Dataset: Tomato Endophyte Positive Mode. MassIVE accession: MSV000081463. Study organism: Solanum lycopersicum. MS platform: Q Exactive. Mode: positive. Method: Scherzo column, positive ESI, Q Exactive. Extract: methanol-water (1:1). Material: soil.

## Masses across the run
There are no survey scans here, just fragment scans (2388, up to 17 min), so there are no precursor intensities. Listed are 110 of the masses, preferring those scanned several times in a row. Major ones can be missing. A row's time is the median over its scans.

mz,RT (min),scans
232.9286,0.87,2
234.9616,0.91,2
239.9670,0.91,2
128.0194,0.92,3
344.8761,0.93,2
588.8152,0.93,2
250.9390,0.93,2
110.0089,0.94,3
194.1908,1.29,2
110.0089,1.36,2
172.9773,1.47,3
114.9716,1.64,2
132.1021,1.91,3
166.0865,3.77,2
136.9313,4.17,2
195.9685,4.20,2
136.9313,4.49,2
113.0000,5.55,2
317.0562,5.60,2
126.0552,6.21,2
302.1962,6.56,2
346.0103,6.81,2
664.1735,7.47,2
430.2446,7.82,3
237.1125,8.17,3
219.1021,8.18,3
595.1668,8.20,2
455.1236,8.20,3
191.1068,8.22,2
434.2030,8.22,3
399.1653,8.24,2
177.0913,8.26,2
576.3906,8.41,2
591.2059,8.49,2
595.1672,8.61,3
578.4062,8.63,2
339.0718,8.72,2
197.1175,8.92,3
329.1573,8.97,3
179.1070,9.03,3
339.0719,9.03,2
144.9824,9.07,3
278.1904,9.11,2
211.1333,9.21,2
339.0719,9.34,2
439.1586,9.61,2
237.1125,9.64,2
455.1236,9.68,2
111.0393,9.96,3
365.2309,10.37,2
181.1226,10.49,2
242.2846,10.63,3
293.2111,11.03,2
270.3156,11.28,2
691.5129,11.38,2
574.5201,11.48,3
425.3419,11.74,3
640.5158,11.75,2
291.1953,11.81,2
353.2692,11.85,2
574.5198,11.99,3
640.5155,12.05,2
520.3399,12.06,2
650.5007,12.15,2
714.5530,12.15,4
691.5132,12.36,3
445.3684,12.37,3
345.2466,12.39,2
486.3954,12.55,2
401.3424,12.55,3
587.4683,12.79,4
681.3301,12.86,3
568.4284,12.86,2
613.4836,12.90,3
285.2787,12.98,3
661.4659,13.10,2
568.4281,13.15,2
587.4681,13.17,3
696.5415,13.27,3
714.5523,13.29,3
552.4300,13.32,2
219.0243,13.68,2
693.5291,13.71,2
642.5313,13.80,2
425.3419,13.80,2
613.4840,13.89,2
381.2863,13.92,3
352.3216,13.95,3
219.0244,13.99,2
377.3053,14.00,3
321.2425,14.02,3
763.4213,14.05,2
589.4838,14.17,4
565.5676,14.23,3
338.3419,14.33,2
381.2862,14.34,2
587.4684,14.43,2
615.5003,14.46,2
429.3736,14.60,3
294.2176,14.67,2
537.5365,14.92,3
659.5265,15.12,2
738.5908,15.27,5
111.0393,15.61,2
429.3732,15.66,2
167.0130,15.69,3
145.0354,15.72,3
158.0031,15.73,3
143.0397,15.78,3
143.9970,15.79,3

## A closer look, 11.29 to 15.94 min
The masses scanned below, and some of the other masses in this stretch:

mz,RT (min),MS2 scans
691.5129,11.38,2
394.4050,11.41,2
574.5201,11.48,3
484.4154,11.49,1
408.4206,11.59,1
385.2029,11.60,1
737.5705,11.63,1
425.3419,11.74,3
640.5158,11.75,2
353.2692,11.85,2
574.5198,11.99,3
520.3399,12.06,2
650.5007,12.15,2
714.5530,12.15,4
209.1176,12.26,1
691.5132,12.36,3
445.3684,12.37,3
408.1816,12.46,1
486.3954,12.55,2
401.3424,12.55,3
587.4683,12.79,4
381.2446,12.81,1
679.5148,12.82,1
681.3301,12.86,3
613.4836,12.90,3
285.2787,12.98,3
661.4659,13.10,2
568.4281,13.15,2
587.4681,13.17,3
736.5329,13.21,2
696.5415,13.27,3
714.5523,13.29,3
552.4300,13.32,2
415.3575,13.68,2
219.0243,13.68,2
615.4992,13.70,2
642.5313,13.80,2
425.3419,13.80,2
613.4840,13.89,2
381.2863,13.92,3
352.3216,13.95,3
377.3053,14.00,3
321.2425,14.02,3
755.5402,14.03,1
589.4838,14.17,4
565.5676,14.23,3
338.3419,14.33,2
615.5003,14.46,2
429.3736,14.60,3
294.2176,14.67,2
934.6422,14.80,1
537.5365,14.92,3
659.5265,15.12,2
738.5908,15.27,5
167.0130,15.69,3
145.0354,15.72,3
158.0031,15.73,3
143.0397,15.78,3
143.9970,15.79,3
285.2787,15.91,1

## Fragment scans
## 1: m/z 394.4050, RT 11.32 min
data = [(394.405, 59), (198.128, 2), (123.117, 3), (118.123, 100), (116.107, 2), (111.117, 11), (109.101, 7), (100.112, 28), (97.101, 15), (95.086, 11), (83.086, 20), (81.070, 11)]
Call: Ion formula probably C26H52NO+. (p = 0.72).
Assigned peaks: 394.405 = precursor | 118.123 = C6H16NO+ | 111.117 = C8H15+ | 109.101 = C8H13+ | 100.112 = C6H14N+ | 97.101 = C7H13+ | 95.086 = C7H11+ | 83.086 = C6H11+ | 81.070 = C6H9+

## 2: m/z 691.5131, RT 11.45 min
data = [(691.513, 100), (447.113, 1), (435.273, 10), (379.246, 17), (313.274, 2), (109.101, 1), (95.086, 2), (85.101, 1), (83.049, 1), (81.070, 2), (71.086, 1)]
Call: C39H72NaO8+; most likely C39H72O8 as [M+Na]+. No structure assigned. (p = 0.98). Class: Fatty Acyls.
Assigned peaks: 691.513 = precursor | 435.273 = C23H40NaO6+ | 313.274 = C19H37O3+ | 95.086 = C7H11+ | 85.101 = C6H13+ | 81.070 = C6H9+ | 71.086 = C5H11+
Structure candidates for C39H72O8 [M+Na]+, most likely first: CCCCCC(O)C=CC1C(O)CC(O)C1CCCCCCC(=O)OCC(O)COC(=O)CCCCCCCCCCCCC(C)C (7%) | CCCCCCCCCCCCCCCC(=O)OCC(O)COC(=O)CCCCCCC1C(O)CC(O)C1C=CC(O)CCCCC (4%) | something else (89%)

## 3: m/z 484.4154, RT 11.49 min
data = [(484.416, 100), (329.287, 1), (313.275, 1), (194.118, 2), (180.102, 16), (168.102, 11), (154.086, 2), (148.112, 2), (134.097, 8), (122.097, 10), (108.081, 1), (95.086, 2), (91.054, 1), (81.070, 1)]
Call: C32H54NO2+ fits the precursor's mass; [M+H]+ of C32H53NO2. Structure not assigned.
Assigned peaks: 484.416 = precursor | 194.118 = C11H16NO2+ | 180.102 = C10H14NO2+ | 168.102 = C9H14NO2+ | 154.086 = C8H12NO2+ | 148.112 = C10H14N+ | 134.097 = C9H12N+ | 122.097 = C8H12N+ | 108.081 = C7H10N+ | 95.086 = C7H11+ | 91.054 = C7H7+ | 81.070 = C6H9+

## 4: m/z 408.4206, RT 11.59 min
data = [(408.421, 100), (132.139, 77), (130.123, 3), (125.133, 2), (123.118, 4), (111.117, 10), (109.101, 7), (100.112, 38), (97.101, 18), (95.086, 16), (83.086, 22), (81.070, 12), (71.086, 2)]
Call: Formula only (level 4): C27H53NO, [M+H]+.
Assigned peaks: 408.421 = precursor | 132.139 = C7H18NO+ | 123.118 = C9H15+ | 111.117 = C8H15+ | 109.101 = C8H13+ | 100.112 = C6H14N+ | 97.101 = C7H13+ | 95.086 = C7H11+ | 83.086 = C6H11+ | 81.070 = C6H9+

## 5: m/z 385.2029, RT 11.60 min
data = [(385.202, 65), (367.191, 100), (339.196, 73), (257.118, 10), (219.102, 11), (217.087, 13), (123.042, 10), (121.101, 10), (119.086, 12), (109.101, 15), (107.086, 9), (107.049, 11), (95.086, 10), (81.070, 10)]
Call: Ion formula probably C23H29O5+. (p = 0.77).
Assigned peaks: 385.202 = precursor | 367.191 = C23H27O4+ (loss of H2O) | 339.196 = C22H27O3+ (loss of CH2O2) | 257.118 = C16H17O3+ | 219.102 = C13H15O3+ | 217.087 = C13H13O3+ | 121.101 = C9H13+ | 119.086 = C9H11+ | 109.101 = C8H13+ | 107.086 = C8H11+ | 107.049 = C7H7O+ | 95.086 = C7H11+ | 81.070 = C6H9+

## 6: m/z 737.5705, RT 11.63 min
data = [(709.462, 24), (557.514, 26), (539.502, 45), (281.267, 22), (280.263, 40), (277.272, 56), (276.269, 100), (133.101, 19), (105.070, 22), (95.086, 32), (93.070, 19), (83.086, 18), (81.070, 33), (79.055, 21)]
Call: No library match. No confident formula. By mass alone: 133.101 C10H13+, 105.070 C8H9+, 95.086 C7H11+, 93.070 C7H9+, 83.086 C6H11+, 81.070 C6H9+, 79.055 C6H7+.

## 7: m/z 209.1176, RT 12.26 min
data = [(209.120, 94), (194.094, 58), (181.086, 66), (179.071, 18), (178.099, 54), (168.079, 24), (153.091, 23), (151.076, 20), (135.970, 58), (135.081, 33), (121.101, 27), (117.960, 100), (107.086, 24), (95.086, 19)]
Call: Composition C12H17O3+; not identified further. (p = 1.00).
Assigned peaks: 194.094 = C11H14O3+• | 181.086 = C10H13O3+ (loss of C2H4) | 179.071 = C10H11O3+ (loss of C2H6) | 178.099 = C11H14O2+• | 168.079 = C9H12O3+• | 153.091 = C9H13O2+ (loss of C3H4O) | 151.076 = C9H11O2+ (loss of C3H6O) | 135.081 = C9H11O+ (loss of C3H6O2) | 121.101 = C9H13+ (loss of C3H4O3) | 107.086 = C8H11+ | 95.086 = C7H11+

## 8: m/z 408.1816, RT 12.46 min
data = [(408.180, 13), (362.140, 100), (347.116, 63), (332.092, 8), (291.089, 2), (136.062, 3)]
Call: Ion formula probably C24H26NO5+. (p = 0.69).
Assigned peaks: 408.180 = precursor | 362.140 = C22H20NO4+ (loss of C2H6O) | 347.116 = C21H17NO4+•

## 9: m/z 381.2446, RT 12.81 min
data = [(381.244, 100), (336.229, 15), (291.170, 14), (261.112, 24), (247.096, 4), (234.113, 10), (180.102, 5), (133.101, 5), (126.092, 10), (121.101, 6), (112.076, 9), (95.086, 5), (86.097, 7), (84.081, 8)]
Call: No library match. No confident formula. By mass alone: 133.101 C10H13+, 121.101 C9H13+, 95.086 C7H11+, 86.097 C5H12N+, 84.081 C5H10N+. Possible markers: 86.097 (leucine or isoleucine immonium), 84.081 (lysine or pipecolate immonium).

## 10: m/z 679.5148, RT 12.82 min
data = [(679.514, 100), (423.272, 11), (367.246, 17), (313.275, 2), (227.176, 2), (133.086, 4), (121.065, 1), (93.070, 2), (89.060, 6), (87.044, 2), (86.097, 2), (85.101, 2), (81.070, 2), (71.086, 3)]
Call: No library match. No confident formula. By mass alone: 93.070 C7H9+, 89.060 C4H9O2+, 87.044 C4H7O2+, 86.097 C5H12N+, 85.101 C6H13+, 81.070 C6H9+, 71.086 C5H11+. Possible markers: 89.060 (polyethylene glycol unit).

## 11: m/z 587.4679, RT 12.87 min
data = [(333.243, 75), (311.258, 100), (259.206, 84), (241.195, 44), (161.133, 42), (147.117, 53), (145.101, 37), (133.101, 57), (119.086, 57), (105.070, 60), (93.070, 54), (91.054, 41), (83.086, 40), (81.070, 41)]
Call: Ion formula probably C37H63O5+. (p = 0.56).
Assigned peaks: 333.243 = C21H33O3+ | 311.258 = C19H35O3+ | 259.206 = C18H27O+ | 241.195 = C18H25+ | 161.133 = C12H17+ | 147.117 = C11H15+ | 145.101 = C11H13+ | 133.101 = C10H13+ | 119.086 = C9H11+ | 105.070 = C8H9+ | 93.070 = C7H9+ | 91.054 = C7H7+ | 83.086 = C6H11+ | 81.070 = C6H9+

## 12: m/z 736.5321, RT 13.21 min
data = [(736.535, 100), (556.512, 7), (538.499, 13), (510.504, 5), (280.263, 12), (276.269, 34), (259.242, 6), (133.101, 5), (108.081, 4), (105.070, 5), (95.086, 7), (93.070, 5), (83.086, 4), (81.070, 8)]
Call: A weak lead: HexCer 34:2;O3, C40H75NO9, [M+Na]+. Another ion of the same compound would help confirm this. (p = 0.54).
Assigned peaks: 736.535 = precursor | 556.512 = C37H66NO2+ | 280.263 = C18H34NO+ | 276.269 = C19H34N+ | 259.242 = C19H31+ | 133.101 = C10H13+ | 108.081 = C7H10N+ | 105.070 = C8H9+ | 95.086 = C7H11+ | 93.070 = C7H9+ | 83.086 = C6H11+ | 81.070 = C6H9+

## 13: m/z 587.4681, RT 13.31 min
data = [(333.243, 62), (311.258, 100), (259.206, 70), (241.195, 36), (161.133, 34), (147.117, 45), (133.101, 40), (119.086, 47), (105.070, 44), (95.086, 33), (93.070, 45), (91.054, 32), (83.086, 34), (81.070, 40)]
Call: C37H63O5+; most likely C37H62O5 as [M+H]+. No structure assigned. (p = 0.77).
Assigned peaks: 333.243 = C21H33O3+ | 311.258 = C19H35O3+ | 259.206 = C18H27O+ | 241.195 = C18H25+ | 161.133 = C12H17+ | 147.117 = C11H15+ | 133.101 = C10H13+ | 119.086 = C9H11+ | 105.070 = C8H9+ | 95.086 = C7H11+ | 93.070 = C7H9+ | 91.054 = C7H7+ | 83.086 = C6H11+ | 81.070 = C6H9+

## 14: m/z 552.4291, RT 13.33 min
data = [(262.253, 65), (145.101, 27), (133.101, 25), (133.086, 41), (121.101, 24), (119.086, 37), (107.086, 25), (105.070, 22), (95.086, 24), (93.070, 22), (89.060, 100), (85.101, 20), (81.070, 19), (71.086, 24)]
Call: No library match. No confident formula. By mass alone: 145.101 C11H13+, 133.101 C10H13+, 121.101 C9H13+, 119.086 C9H11+, 107.086 C8H11+, 105.070 C8H9+, 95.086 C7H11+, 93.070 C7H9+, 89.060 C4H9O2+, 85.101 C6H13+, 81.070 C6H9+, 71.086 C5H11+. Possible markers: 89.060 (polyethylene glycol unit).

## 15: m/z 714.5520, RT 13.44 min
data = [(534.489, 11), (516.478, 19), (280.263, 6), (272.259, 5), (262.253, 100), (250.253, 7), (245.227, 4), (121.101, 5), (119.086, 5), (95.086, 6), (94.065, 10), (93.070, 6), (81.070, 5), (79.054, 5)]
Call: This mass peaks at the same time as that of scan 12, and the two masses fit one molecule, C40H75NO9, as [M+Na]+ there and [M+H]+ here. A weak lead: HexCer 34:2;O3, C40H75NO9, [M+H]+. (p = 0.62).
Assigned peaks: 534.489 = C34H64NO3+ | 516.478 = C34H62NO2+ | 280.263 = C18H34NO+ | 272.259 = C16H34NO2+ | 262.253 = C18H32N+ | 250.253 = C17H32N+ | 245.227 = C18H29+ | 121.101 = C9H13+ | 119.086 = C9H11+ | 95.086 = C7H11+ | 94.065 = C6H8N+ | 93.070 = C7H9+ | 81.070 = C6H9+ | 79.054 = C6H7+

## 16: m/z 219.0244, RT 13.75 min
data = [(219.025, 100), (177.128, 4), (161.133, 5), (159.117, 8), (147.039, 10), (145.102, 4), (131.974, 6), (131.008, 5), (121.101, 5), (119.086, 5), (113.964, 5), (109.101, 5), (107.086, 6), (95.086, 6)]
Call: Likely iron adduct ion: FeC6H15N2OS+. This scan alone may not settle the call. (p = 0.79)

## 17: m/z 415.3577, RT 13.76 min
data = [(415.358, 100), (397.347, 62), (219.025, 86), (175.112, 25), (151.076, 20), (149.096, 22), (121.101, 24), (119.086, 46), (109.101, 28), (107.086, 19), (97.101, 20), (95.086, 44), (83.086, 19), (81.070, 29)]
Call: C28H47O2+; most likely C28H46O2 as [M+H]+. No structure assigned. (p = 0.77). Class: Steroids and steroid derivatives.
Assigned peaks: 415.358 = precursor | 397.347 = C28H45O+ (loss of H2O) | 175.112 = C12H15O+ | 151.076 = C9H11O2+ | 149.096 = C10H13O+ | 121.101 = C9H13+ | 119.086 = C9H11+ | 109.101 = C8H13+ | 107.086 = C8H11+ | 97.101 = C7H13+ | 95.086 = C7H11+ | 83.086 = C6H11+ | 81.070 = C6H9+

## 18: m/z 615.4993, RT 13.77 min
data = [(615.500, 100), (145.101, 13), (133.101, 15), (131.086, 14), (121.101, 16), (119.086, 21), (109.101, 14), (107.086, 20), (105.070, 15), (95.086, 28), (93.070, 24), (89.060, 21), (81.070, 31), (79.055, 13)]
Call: C39H67O5+; most likely C39H66O5 as [M+H]+. No structure assigned. (p = 0.89). Class: Glycerolipids. This scan alone may not settle the call.
Assigned peaks: 615.500 = precursor | 145.101 = C11H13+ | 133.101 = C10H13+ | 131.086 = C10H11+ | 121.101 = C9H13+ | 119.086 = C9H11+ | 109.101 = C8H13+ | 107.086 = C8H11+ | 105.070 = C8H9+ | 95.086 = C7H11+ | 93.070 = C7H9+ | 81.070 = C6H9+ | 79.055 = C6H7+

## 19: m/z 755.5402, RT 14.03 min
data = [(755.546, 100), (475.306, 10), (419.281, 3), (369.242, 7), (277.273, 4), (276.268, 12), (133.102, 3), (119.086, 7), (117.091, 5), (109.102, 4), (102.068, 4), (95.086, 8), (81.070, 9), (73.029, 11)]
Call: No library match. No confident formula. By mass alone: 133.102 C10H13+, 119.086 C9H11+, 109.102 C8H13+, 95.086 C7H11+, 81.070 C6H9+, 73.029 C3H5O2+.

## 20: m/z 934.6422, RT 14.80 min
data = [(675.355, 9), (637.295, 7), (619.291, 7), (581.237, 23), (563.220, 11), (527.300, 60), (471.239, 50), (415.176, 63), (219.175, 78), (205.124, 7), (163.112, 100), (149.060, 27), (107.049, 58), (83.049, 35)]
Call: [M+NH4]+ of C56H84O10; best candidate, uncertain: CC(C)(C)c1cc(CCC(=O)OCC(CO)(COC(=O)CCc2cc(C(C)(C)C)c(O)c(C(C)(C)C)c2)COC(=O)CCc2cc(C(C)(C)C)c(O)c(C(C)(C)C)c2)cc(C(C)(C)C)c1O. (p = 0.65). Class: Benzene and substituted derivatives.
Assigned peaks: 581.237 = C32H37O10+ | 527.300 = C31H43O7+ | 471.239 = C27H35O7+ | 415.176 = C23H27O7+ | 219.175 = C15H23O+ | 205.124 = C13H17O2+ | 163.112 = C11H15O+ | 149.060 = C9H9O2+ | 107.049 = C7H7O+ | 83.049 = C5H7O+
Structure candidates for C56H84O10 [M+NH4]+, most likely first: CC(C)(C)c1cc(CCC(=O)OCC(CO)(COC(=O)CCc2cc(C(C)(C)C)c(O)c(C(C)(C)C)c2)COC(=O)CCc2cc(C(C)(C)C)c(O)c(C(C)(C)C)c2)cc(C(C)(C)C)c1O (65%) | something else (35%)

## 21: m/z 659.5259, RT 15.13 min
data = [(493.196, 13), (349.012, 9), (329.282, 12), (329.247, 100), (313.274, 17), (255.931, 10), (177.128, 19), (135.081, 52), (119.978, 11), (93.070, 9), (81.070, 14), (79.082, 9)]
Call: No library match. Ranked ion formulas (unconfirmed): C41H71O6+ 0.67. Top candidate: [M+H]+ of C41H70O6. If C41H71O6+: assigned product ions: 329.247 C22H33O2+, 313.274 C19H37O3+, 177.128 C12H17O+, 135.081 C9H11O+, 93.070 C7H9+, 81.070 C6H9+.

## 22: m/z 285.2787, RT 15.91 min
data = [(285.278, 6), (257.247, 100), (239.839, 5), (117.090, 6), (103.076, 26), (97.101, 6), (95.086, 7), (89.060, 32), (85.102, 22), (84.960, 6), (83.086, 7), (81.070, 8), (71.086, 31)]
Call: [M+H]+ of C18H36O2; probably ethyl hexadecanoate, CCCCCCCCCCCCCCCC(=O)OCC or a near isomer. (p = 0.72). Class: Fatty Acyls.
Assigned peaks: 285.278 = precursor | 257.247 = C16H33O2+ (loss of C2H4) | 117.090 = C6H13O2+ | 103.076 = C5H11O2+ | 97.101 = C7H13+ | 95.086 = C7H11+ | 85.102 = C6H13+ | 83.086 = C6H11+ | 81.070 = C6H9+ | 71.086 = C5H11+

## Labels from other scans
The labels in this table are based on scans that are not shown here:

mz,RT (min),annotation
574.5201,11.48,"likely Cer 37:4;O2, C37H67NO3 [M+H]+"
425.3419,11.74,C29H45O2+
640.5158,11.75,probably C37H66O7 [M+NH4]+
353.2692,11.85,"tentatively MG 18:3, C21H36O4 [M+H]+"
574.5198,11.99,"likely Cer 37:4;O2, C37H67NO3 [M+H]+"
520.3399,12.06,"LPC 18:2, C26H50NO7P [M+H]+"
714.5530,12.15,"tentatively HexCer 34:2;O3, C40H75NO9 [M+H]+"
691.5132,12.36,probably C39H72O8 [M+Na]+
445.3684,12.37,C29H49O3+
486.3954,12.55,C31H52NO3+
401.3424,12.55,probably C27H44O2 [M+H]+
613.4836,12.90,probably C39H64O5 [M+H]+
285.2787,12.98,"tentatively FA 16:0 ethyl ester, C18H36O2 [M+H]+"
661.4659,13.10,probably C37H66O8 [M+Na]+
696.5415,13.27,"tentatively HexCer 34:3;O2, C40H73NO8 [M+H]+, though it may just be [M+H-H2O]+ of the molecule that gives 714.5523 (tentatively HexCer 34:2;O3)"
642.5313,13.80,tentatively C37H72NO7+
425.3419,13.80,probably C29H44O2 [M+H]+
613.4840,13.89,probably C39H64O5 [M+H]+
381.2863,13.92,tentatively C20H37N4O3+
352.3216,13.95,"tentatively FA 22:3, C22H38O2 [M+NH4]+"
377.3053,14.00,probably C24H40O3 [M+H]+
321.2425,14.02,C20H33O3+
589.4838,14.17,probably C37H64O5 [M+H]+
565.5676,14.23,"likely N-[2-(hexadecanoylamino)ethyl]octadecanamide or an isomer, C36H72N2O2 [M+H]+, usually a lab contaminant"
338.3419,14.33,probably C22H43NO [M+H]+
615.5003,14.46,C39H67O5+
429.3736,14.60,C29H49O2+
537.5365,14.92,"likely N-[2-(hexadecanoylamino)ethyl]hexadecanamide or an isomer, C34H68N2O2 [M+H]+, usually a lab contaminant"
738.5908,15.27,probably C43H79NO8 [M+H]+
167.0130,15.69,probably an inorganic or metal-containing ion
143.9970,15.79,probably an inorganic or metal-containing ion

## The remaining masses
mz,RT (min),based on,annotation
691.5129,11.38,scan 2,probably C39H72O8 [M+Na]+
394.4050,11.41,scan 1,tentatively C26H52NO+
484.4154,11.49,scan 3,probably C32H53NO2 [M+H]+
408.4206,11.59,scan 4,probably C27H53NO [M+H]+
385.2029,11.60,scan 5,tentatively C23H29O5+
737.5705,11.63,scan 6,unknown
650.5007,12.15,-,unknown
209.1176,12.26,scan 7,C12H17O3+
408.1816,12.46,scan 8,tentatively C24H26NO5+
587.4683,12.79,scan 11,tentatively C37H63O5+
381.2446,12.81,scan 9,unknown
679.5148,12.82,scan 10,unknown
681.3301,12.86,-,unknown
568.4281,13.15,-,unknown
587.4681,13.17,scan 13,probably C37H62O5 [M+H]+
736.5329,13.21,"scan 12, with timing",probably [M+Na]+ of the molecule that gives 714.5523 (tentatively HexCer 34:2;O3)
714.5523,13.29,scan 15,"tentatively HexCer 34:2;O3, C40H75NO9 [M+H]+"
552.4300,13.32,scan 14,unknown
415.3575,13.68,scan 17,probably C28H46O2 [M+H]+
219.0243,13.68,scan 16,probably an iron adduct ion
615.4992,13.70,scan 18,probably C39H66O5 [M+H]+
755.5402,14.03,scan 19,unknown
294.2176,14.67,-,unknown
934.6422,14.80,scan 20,"tentatively CC(C)(C)c1cc(CCC(=O)OCC(CO)(COC(=O)CCc2cc(C(C)(C)C)c(O)c(C(C)(C)C)c2)COC(=O)CCc2cc(C(C)(C)C)c(O)c(C(C)(C)C)c2)cc(C(C)(C)C)c1O, C56H84O10 [M+NH4]+, usually a lab contaminant"
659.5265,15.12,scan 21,unknown
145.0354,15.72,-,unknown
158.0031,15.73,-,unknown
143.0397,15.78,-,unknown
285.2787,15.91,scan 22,"likely ethyl hexadecanoate or an isomer, C18H36O2 [M+H]+"

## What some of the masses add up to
- At 13.29 min, 2 masses probably come from one molecule, tentatively HexCer 34:2;O3 (C40H75NO9): 714.5523 [M+H]+ and 736.5329 [M+Na]+.